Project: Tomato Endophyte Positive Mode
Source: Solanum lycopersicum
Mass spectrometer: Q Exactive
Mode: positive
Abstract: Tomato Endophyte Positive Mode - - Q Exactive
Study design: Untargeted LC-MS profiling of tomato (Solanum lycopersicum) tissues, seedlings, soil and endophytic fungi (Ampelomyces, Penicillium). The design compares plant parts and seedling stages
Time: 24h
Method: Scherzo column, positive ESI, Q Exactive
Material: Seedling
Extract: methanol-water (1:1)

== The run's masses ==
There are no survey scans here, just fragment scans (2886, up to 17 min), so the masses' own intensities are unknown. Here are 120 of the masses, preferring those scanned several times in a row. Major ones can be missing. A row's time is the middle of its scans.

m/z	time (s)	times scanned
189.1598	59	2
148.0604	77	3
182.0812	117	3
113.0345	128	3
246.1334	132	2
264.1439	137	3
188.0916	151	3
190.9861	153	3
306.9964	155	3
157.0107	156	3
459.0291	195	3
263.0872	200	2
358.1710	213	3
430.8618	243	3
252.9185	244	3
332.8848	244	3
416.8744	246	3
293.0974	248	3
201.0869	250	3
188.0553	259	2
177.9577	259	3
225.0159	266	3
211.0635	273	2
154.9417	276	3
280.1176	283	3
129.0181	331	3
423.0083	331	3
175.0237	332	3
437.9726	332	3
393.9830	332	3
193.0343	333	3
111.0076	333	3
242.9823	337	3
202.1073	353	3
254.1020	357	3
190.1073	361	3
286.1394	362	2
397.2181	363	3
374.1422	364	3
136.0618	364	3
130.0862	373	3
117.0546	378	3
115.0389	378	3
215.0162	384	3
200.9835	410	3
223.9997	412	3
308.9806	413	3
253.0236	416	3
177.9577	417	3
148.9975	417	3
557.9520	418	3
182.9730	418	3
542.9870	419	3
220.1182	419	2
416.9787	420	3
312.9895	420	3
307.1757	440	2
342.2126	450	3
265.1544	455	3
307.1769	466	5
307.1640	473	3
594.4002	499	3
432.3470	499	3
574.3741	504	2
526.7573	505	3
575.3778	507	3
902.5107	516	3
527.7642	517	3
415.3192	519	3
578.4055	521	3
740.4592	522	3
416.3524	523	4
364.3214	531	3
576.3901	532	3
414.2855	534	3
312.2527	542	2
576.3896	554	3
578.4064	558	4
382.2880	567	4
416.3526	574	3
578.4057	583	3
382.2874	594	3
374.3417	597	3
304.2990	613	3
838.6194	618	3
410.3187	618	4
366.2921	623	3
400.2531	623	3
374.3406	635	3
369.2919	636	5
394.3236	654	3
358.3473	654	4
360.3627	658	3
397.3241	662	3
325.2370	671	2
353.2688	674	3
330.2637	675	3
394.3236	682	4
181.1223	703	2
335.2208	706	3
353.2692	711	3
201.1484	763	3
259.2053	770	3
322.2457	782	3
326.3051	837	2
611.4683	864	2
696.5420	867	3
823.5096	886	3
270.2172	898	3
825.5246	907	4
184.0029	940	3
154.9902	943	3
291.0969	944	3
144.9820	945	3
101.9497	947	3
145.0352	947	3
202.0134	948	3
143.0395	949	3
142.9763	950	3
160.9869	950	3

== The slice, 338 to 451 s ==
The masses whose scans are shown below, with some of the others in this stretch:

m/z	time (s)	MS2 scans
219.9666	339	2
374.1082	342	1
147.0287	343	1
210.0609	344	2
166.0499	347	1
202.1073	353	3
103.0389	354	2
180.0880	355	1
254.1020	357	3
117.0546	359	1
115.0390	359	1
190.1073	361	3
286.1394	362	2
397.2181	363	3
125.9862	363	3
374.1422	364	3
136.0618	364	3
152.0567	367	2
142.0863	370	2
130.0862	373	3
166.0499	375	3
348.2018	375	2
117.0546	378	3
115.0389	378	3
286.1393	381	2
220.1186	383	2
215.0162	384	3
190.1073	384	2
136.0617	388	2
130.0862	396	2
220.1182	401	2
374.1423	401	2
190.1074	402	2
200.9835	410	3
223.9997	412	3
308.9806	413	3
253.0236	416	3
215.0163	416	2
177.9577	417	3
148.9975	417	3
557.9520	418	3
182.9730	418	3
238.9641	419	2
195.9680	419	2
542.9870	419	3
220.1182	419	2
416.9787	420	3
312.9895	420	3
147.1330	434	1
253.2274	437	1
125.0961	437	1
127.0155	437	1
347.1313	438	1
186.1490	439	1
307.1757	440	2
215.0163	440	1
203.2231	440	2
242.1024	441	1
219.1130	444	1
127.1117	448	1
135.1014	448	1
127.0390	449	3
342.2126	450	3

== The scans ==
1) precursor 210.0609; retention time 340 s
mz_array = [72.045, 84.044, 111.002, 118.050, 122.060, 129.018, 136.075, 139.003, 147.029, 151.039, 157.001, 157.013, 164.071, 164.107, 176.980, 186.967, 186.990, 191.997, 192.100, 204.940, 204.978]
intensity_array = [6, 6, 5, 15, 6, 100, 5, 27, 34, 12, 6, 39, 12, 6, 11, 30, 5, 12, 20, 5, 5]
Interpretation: Tentatively Citric acid, O=C(O)CC(O)(CC(=O)O)C(=O)O (C6H8O7, [M+NH4]+). A better scan would help confirm this. Confidence 0.55.
Structure candidates for C6H8O7 [M+NH4]+, most likely first:
Citric acid, O=C(O)CC(O)(CC(=O)O)C(=O)O: 0.55
not listed: 0.45
Peaks:
m/z 157.013 C6H5O5+ (2 H2O + NH3 lost)
m/z 147.029 C5H7O5+ (CH5NO2 lost)
m/z 129.018 C5H5O4+

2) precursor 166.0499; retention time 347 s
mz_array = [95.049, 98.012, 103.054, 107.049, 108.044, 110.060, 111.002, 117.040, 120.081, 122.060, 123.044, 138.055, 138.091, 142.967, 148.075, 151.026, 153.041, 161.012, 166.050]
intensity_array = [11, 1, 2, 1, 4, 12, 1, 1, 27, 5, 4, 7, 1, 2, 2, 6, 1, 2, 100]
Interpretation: Likely formula C8H7NO3 ([M+H]+, ion C8H8NO3+). Confidence 0.87.
Structure candidates for C8H7NO3 [M+H]+, most likely first:
Coixol, COc1ccc2nc(O)oc2c1: 0.45
5-methoxy-3H-1,3-benzoxazol-2-one, COc1ccc2oc(=O)[nH]c2c1: 0.11
not listed: 0.44
Peaks:
m/z 166.050 C8H8NO3+ precursor
m/z 151.026 C7H5NO3+•
m/z 138.055 C7H8NO2+ (CO lost)
m/z 123.044 C7H7O2+ (HNCO lost)
m/z 122.060 C7H8NO+ (CO2 lost)
m/z 110.060 C6H8NO+ (C2O2 lost)
m/z 108.044 C6H6NO+ (C2H2O2 lost)
m/z 107.049 C7H7O+ (CHNO2 lost)
m/z 95.049 C6H7O+ (C2HNO2 lost)

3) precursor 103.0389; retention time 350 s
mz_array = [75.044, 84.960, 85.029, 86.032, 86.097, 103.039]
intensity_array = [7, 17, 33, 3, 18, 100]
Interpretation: Neutral losses: H2O to 85.029, CO to 75.044. Low-mass fragments fit 85.029 C4H5O2+, 75.044 C3H7O2+.

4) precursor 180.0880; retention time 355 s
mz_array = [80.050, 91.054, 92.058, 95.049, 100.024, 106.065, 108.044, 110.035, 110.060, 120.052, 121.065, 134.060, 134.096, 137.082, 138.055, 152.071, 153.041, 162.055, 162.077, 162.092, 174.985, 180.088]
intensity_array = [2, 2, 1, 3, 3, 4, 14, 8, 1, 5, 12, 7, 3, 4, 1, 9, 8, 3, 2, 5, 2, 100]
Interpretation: Likely formula C7H9N5O ([M+H]+, ion C7H10N5O+).

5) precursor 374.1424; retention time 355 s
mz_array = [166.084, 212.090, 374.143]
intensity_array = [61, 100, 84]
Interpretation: Tentative composition C14H25NNaO9+. Confidence 0.79.
Peaks:
m/z 374.143 C14H25NNaO9+ precursor
m/z 212.090 C8H15NNaO4+
m/z 166.084 C7H13NNaO2+

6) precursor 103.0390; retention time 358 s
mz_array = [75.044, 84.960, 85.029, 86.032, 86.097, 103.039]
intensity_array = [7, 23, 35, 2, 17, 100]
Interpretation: Neutral losses: H2O to 85.029, CO to 75.044. Low-mass fragments fit 85.029 C4H5O2+, 75.044 C3H7O2+.

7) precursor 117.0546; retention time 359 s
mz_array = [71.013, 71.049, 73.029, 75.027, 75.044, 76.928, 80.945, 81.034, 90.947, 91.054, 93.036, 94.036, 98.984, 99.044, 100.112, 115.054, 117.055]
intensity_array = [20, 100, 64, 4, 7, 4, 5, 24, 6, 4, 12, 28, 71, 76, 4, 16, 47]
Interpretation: Likely formula C5H8O3 ([M+H]+, ion C5H9O3+). Confidence 0.73.
Peaks:
m/z 117.055 C5H9O3+ precursor
m/z 99.044 C5H7O2+ (H2O lost)
m/z 81.034 C5H5O+ (2 H2O lost)
m/z 75.044 C3H7O2+ (C2H2O lost)
m/z 73.029 C3H5O2+ (C2H4O lost)
m/z 71.049 C4H7O+ (CH2O2 lost)
m/z 71.013 C3H3O2+ (C2H6O lost)

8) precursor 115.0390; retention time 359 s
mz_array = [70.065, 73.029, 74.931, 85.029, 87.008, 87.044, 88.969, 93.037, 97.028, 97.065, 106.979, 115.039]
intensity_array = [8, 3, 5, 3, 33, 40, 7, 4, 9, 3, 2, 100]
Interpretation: Neutral losses: H2O to 97.028, CO to 87.044, C2H4 to 87.008. Low-mass fragments fit 97.028 C5H5O2+, 87.044 C4H7O2+, 87.008 C3H3O3+, 85.029 C4H5O2+, 73.029 C3H5O2+.

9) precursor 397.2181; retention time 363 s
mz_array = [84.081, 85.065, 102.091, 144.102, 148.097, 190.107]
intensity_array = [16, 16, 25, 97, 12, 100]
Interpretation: Candidate ion formulas, none certain: C16H33N2O9+ 0.42. Low-mass fragments fit 148.097 C6H14NO3+, 144.102 C7H14NO2+, 102.091 C5H12NO+, 85.065 C5H9O+, 84.081 C5H10N+.

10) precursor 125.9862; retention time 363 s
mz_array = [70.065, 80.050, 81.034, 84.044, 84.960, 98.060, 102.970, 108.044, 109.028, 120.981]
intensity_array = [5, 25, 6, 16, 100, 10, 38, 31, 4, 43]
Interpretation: Likely calcium adduct ion: CaC3H4NO2+. Confidence 0.65.

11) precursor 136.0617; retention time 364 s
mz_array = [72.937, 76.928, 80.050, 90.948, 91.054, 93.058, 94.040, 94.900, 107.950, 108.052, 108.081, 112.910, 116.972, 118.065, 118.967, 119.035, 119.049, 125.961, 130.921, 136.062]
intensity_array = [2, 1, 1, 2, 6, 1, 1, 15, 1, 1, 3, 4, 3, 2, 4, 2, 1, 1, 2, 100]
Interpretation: The ion is C5H6N5+.

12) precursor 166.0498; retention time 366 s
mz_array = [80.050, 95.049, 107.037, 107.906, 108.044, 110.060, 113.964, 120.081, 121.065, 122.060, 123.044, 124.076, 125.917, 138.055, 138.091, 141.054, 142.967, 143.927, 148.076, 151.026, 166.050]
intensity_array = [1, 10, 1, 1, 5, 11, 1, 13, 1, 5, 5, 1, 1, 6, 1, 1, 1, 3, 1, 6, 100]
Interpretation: Likely formula C8H7NO3 ([M+H]+, ion C8H8NO3+). Confidence 0.88.
Structure candidates for C8H7NO3 [M+H]+, most likely first:
Coixol, COc1ccc2nc(O)oc2c1: 0.46
5-methoxy-3H-1,3-benzoxazol-2-one, COc1ccc2oc(=O)[nH]c2c1: 0.11
not listed: 0.43
Peaks:
m/z 166.050 C8H8NO3+ precursor
m/z 151.026 C7H5NO3+•
m/z 138.055 C7H8NO2+ (CO lost)
m/z 123.044 C7H7O2+ (HNCO lost)
m/z 122.060 C7H8NO+ (CO2 lost)
m/z 110.060 C6H8NO+ (C2O2 lost)
m/z 108.044 C6H6NO+ (C2H2O2 lost)
m/z 95.049 C6H7O+ (C2HNO2 lost)
m/z 80.050 C5H6N+ (C3H2O3 lost)

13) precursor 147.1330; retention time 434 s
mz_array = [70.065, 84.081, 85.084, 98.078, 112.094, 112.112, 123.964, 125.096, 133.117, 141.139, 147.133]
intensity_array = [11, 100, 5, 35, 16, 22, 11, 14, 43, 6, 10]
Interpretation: Unknown.

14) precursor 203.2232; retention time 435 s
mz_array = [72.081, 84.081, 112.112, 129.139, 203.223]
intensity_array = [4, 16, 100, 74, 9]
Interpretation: Spermine, NCCCNCCCCNCCCN; C10H26N4, [M+H]+. No standard was run. Some main peaks are unassigned, so the spectrum may be mixed.

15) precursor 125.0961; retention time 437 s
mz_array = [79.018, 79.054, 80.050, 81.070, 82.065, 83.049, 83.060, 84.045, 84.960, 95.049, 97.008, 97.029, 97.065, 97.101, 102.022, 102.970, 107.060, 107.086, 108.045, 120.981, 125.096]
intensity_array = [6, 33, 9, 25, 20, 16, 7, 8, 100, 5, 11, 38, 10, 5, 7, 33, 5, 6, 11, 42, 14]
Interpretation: Likely formula C8H12O ([M+H]+, ion C8H13O+). Some main peaks are unassigned, so the spectrum may be mixed.

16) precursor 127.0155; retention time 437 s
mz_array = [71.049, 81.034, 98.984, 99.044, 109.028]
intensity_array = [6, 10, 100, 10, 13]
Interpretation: [M+H]+ of C2H7O4P, probably Ethyl dihydrogen phosphate, CCOP(=O)(O)O. Confidence 0.79.
Structure candidates for C2H7O4P [M+H]+, most likely first:
Ethyl dihydrogen phosphate, CCOP(=O)(O)O: 0.79
not listed: 0.21
Peaks:
m/z 98.984 H4O4P+ (C2H4 lost)

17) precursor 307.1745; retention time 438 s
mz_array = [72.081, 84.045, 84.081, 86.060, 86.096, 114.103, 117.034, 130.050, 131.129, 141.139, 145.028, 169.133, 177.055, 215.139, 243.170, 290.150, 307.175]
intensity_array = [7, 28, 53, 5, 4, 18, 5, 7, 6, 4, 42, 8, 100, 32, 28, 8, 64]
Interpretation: [M+H]+ of C15H22N4O3, probably Feruloyl agmatine, COc1cc(C=CC(=O)NCCCCNC(=N)N)ccc1O. Confidence 0.74.
Structure candidates for C15H22N4O3 [M+H]+, most likely first:
Feruloyl agmatine, COc1cc(C=CC(=O)NCCCCNC(=N)N)ccc1O: 0.74
not listed: 0.26
Peaks:
m/z 307.175 C15H23N4O3+ precursor
m/z 290.150 C15H20N3O3+ (NH3 lost)
m/z 215.139 C10H19N2O3+ (C5H4N2 lost)
m/z 177.055 C10H9O3+ feruloyl acylium
m/z 169.133 C9H17N2O+
m/z 145.028 C9H5O2+
m/z 141.139 C8H17N2+
m/z 131.129 C5H15N4+ (*NCCCCNC(=N)N)
m/z 130.050 C5H8NO3+
m/z 117.034 C8H5O+
m/z 114.103 C5H12N3+ (*CCCCNC(=N)N)
m/z 86.096 C5H12N+
m/z 86.060 C4H8NO+
m/z 84.081 C5H10N+
m/z 84.045 C4H6NO+
m/z 72.081 C4H10N+

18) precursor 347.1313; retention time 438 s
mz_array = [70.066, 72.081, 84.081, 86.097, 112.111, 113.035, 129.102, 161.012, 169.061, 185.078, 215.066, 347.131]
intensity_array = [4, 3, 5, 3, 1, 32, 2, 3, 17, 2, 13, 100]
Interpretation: Tentative composition C14H20N4NaO5+. This ion alone may not settle the call. Confidence 0.52.
Peaks:
m/z 347.131 C14H20N4NaO5+ precursor
m/z 215.066 C8H11N2O5+
m/z 185.078 C7H14NaO4+
m/z 169.061 C7H9N2O3+
m/z 129.102 C6H13N2O+
m/z 113.035 C4H5N2O2+
m/z 112.111 C7H14N+
m/z 86.097 C5H12N+
m/z 84.081 C5H10N+
m/z 72.081 C4H10N+
m/z 70.066 C4H8N+

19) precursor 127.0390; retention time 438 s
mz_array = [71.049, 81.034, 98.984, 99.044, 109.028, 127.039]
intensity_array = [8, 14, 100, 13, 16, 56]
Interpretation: The ion is C6H7O3+. Some main peaks are unassigned, so the spectrum may be mixed.

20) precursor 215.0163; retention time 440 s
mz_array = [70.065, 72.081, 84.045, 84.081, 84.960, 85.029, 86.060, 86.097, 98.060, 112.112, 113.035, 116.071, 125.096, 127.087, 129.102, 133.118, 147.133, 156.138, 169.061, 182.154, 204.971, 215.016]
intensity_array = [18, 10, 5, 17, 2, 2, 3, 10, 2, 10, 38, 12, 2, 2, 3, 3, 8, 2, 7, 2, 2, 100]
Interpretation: No confident match or formula.

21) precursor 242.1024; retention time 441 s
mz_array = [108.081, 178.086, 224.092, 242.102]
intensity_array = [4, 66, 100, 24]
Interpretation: Likely formula C11H15NO5 ([M+H]+, ion C11H16NO5+). Confidence 0.99.
Structure candidates for C11H15NO5 [M+H]+, most likely first:
CC(C)C(NC=C1C(=O)CCOC1=O)C(=O)O: 0.16
CC(C)C(NC(=O)c1ccc(CO)o1)C(=O)O (in silico): 0.04
not listed: 0.80
Peaks:
m/z 242.102 C11H16NO5+ precursor
m/z 224.092 C11H14NO4+ (H2O lost)
m/z 178.086 C10H12NO2+ (CH2O2 + H2O lost)
m/z 108.081 C7H10N+

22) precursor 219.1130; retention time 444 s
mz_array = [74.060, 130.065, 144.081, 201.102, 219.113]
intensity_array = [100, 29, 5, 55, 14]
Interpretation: Tentatively 2-(2-hydroxyethylamino)-1-(1H-indol-3-yl)ethanone, O=C(CNCCO)c1c[nH]c2ccccc12 (C12H14N2O2, [M+H]+). Confidence 0.64.
Structure candidates for C12H14N2O2 [M+H]+, most likely first:
2-(2-hydroxyethylamino)-1-(1H-indol-3-yl)ethanone, O=C(CNCCO)c1c[nH]c2ccccc12: 0.64
not listed: 0.36
Peaks:
m/z 219.113 C12H15N2O2+ precursor
m/z 201.102 C12H13N2O+ (H2O lost)
m/z 144.081 C10H10N+ (C2H5NO2 lost)
m/z 130.065 C9H8N+ (C3H7NO2 lost)
m/z 74.060 C3H8NO+

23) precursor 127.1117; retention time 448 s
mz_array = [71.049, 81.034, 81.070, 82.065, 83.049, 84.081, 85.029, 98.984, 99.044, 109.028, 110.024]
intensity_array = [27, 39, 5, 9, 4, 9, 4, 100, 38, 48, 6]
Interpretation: Likely formula C8H14O ([M+H]+, ion C8H15O+).

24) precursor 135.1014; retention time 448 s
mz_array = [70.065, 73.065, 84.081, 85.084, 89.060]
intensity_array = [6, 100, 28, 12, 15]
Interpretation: Neutral losses: C2H6O to 89.060. Low-mass fragments fit 89.060 C4H9O2+, 84.081 C5H10N+, 73.065 C4H9O+, 70.065 C4H8N+.

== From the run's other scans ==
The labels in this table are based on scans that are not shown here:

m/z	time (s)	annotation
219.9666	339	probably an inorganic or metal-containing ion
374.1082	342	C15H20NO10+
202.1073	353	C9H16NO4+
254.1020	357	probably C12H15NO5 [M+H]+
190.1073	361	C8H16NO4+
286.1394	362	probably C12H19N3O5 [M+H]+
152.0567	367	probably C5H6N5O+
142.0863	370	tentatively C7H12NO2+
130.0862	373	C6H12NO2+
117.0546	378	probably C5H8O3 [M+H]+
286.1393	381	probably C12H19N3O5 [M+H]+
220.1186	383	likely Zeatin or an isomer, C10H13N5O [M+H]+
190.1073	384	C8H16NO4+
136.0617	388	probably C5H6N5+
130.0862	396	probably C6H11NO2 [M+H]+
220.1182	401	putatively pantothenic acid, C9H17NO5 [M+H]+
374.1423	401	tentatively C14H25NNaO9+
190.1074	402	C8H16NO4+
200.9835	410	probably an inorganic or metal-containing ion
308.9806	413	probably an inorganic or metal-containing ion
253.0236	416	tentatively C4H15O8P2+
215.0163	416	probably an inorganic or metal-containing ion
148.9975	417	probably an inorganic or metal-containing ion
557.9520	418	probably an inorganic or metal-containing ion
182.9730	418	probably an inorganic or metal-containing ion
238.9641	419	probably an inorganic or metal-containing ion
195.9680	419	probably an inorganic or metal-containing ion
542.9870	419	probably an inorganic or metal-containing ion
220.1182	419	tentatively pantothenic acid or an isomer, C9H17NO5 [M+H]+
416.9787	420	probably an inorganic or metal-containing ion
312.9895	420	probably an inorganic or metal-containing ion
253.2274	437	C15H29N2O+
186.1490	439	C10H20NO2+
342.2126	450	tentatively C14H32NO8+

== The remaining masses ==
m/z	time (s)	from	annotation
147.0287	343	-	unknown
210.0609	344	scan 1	tentatively Citric acid, C6H8O7 [M+NH4]+
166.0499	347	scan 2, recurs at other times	probably C8H7NO3 [M+H]+ (perhaps background, or a peak's tail)
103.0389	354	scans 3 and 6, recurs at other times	unknown (perhaps background, or a peak's tail)
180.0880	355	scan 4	probably C7H9N5O [M+H]+
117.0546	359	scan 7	probably C5H8O3 [M+H]+
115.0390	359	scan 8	unknown
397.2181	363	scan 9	unknown
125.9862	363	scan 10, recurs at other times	probably a calcium adduct ion (perhaps background, or a peak's tail)
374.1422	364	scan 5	tentatively C14H25NNaO9+
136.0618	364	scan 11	probably C5H6N5+
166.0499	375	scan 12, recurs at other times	probably C8H7NO3 [M+H]+ (perhaps background, or a peak's tail)
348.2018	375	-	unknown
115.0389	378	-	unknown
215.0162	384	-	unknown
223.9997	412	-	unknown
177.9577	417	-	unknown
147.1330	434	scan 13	unknown
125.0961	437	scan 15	probably C8H12O [M+H]+ (the spectrum may be mixed)
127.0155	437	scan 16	likely Ethyl dihydrogen phosphate, C2H7O4P [M+H]+
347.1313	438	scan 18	tentatively C14H20N4NaO5+
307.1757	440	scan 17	likely Feruloyl agmatine, C15H22N4O3 [M+H]+
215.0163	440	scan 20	unknown
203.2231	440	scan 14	likely Spermine, C10H26N4 [M+H]+ (the spectrum may be mixed)
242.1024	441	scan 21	probably C11H15NO5 [M+H]+
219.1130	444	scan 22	tentatively 2-(2-hydroxyethylamino)-1-(1H-indol-3-yl)ethanone, C12H14N2O2 [M+H]+
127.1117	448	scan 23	probably C8H14O [M+H]+
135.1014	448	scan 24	unknown
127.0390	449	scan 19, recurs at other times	probably C6H7O3+ (the spectrum may be mixed) (perhaps background, or a peak's tail)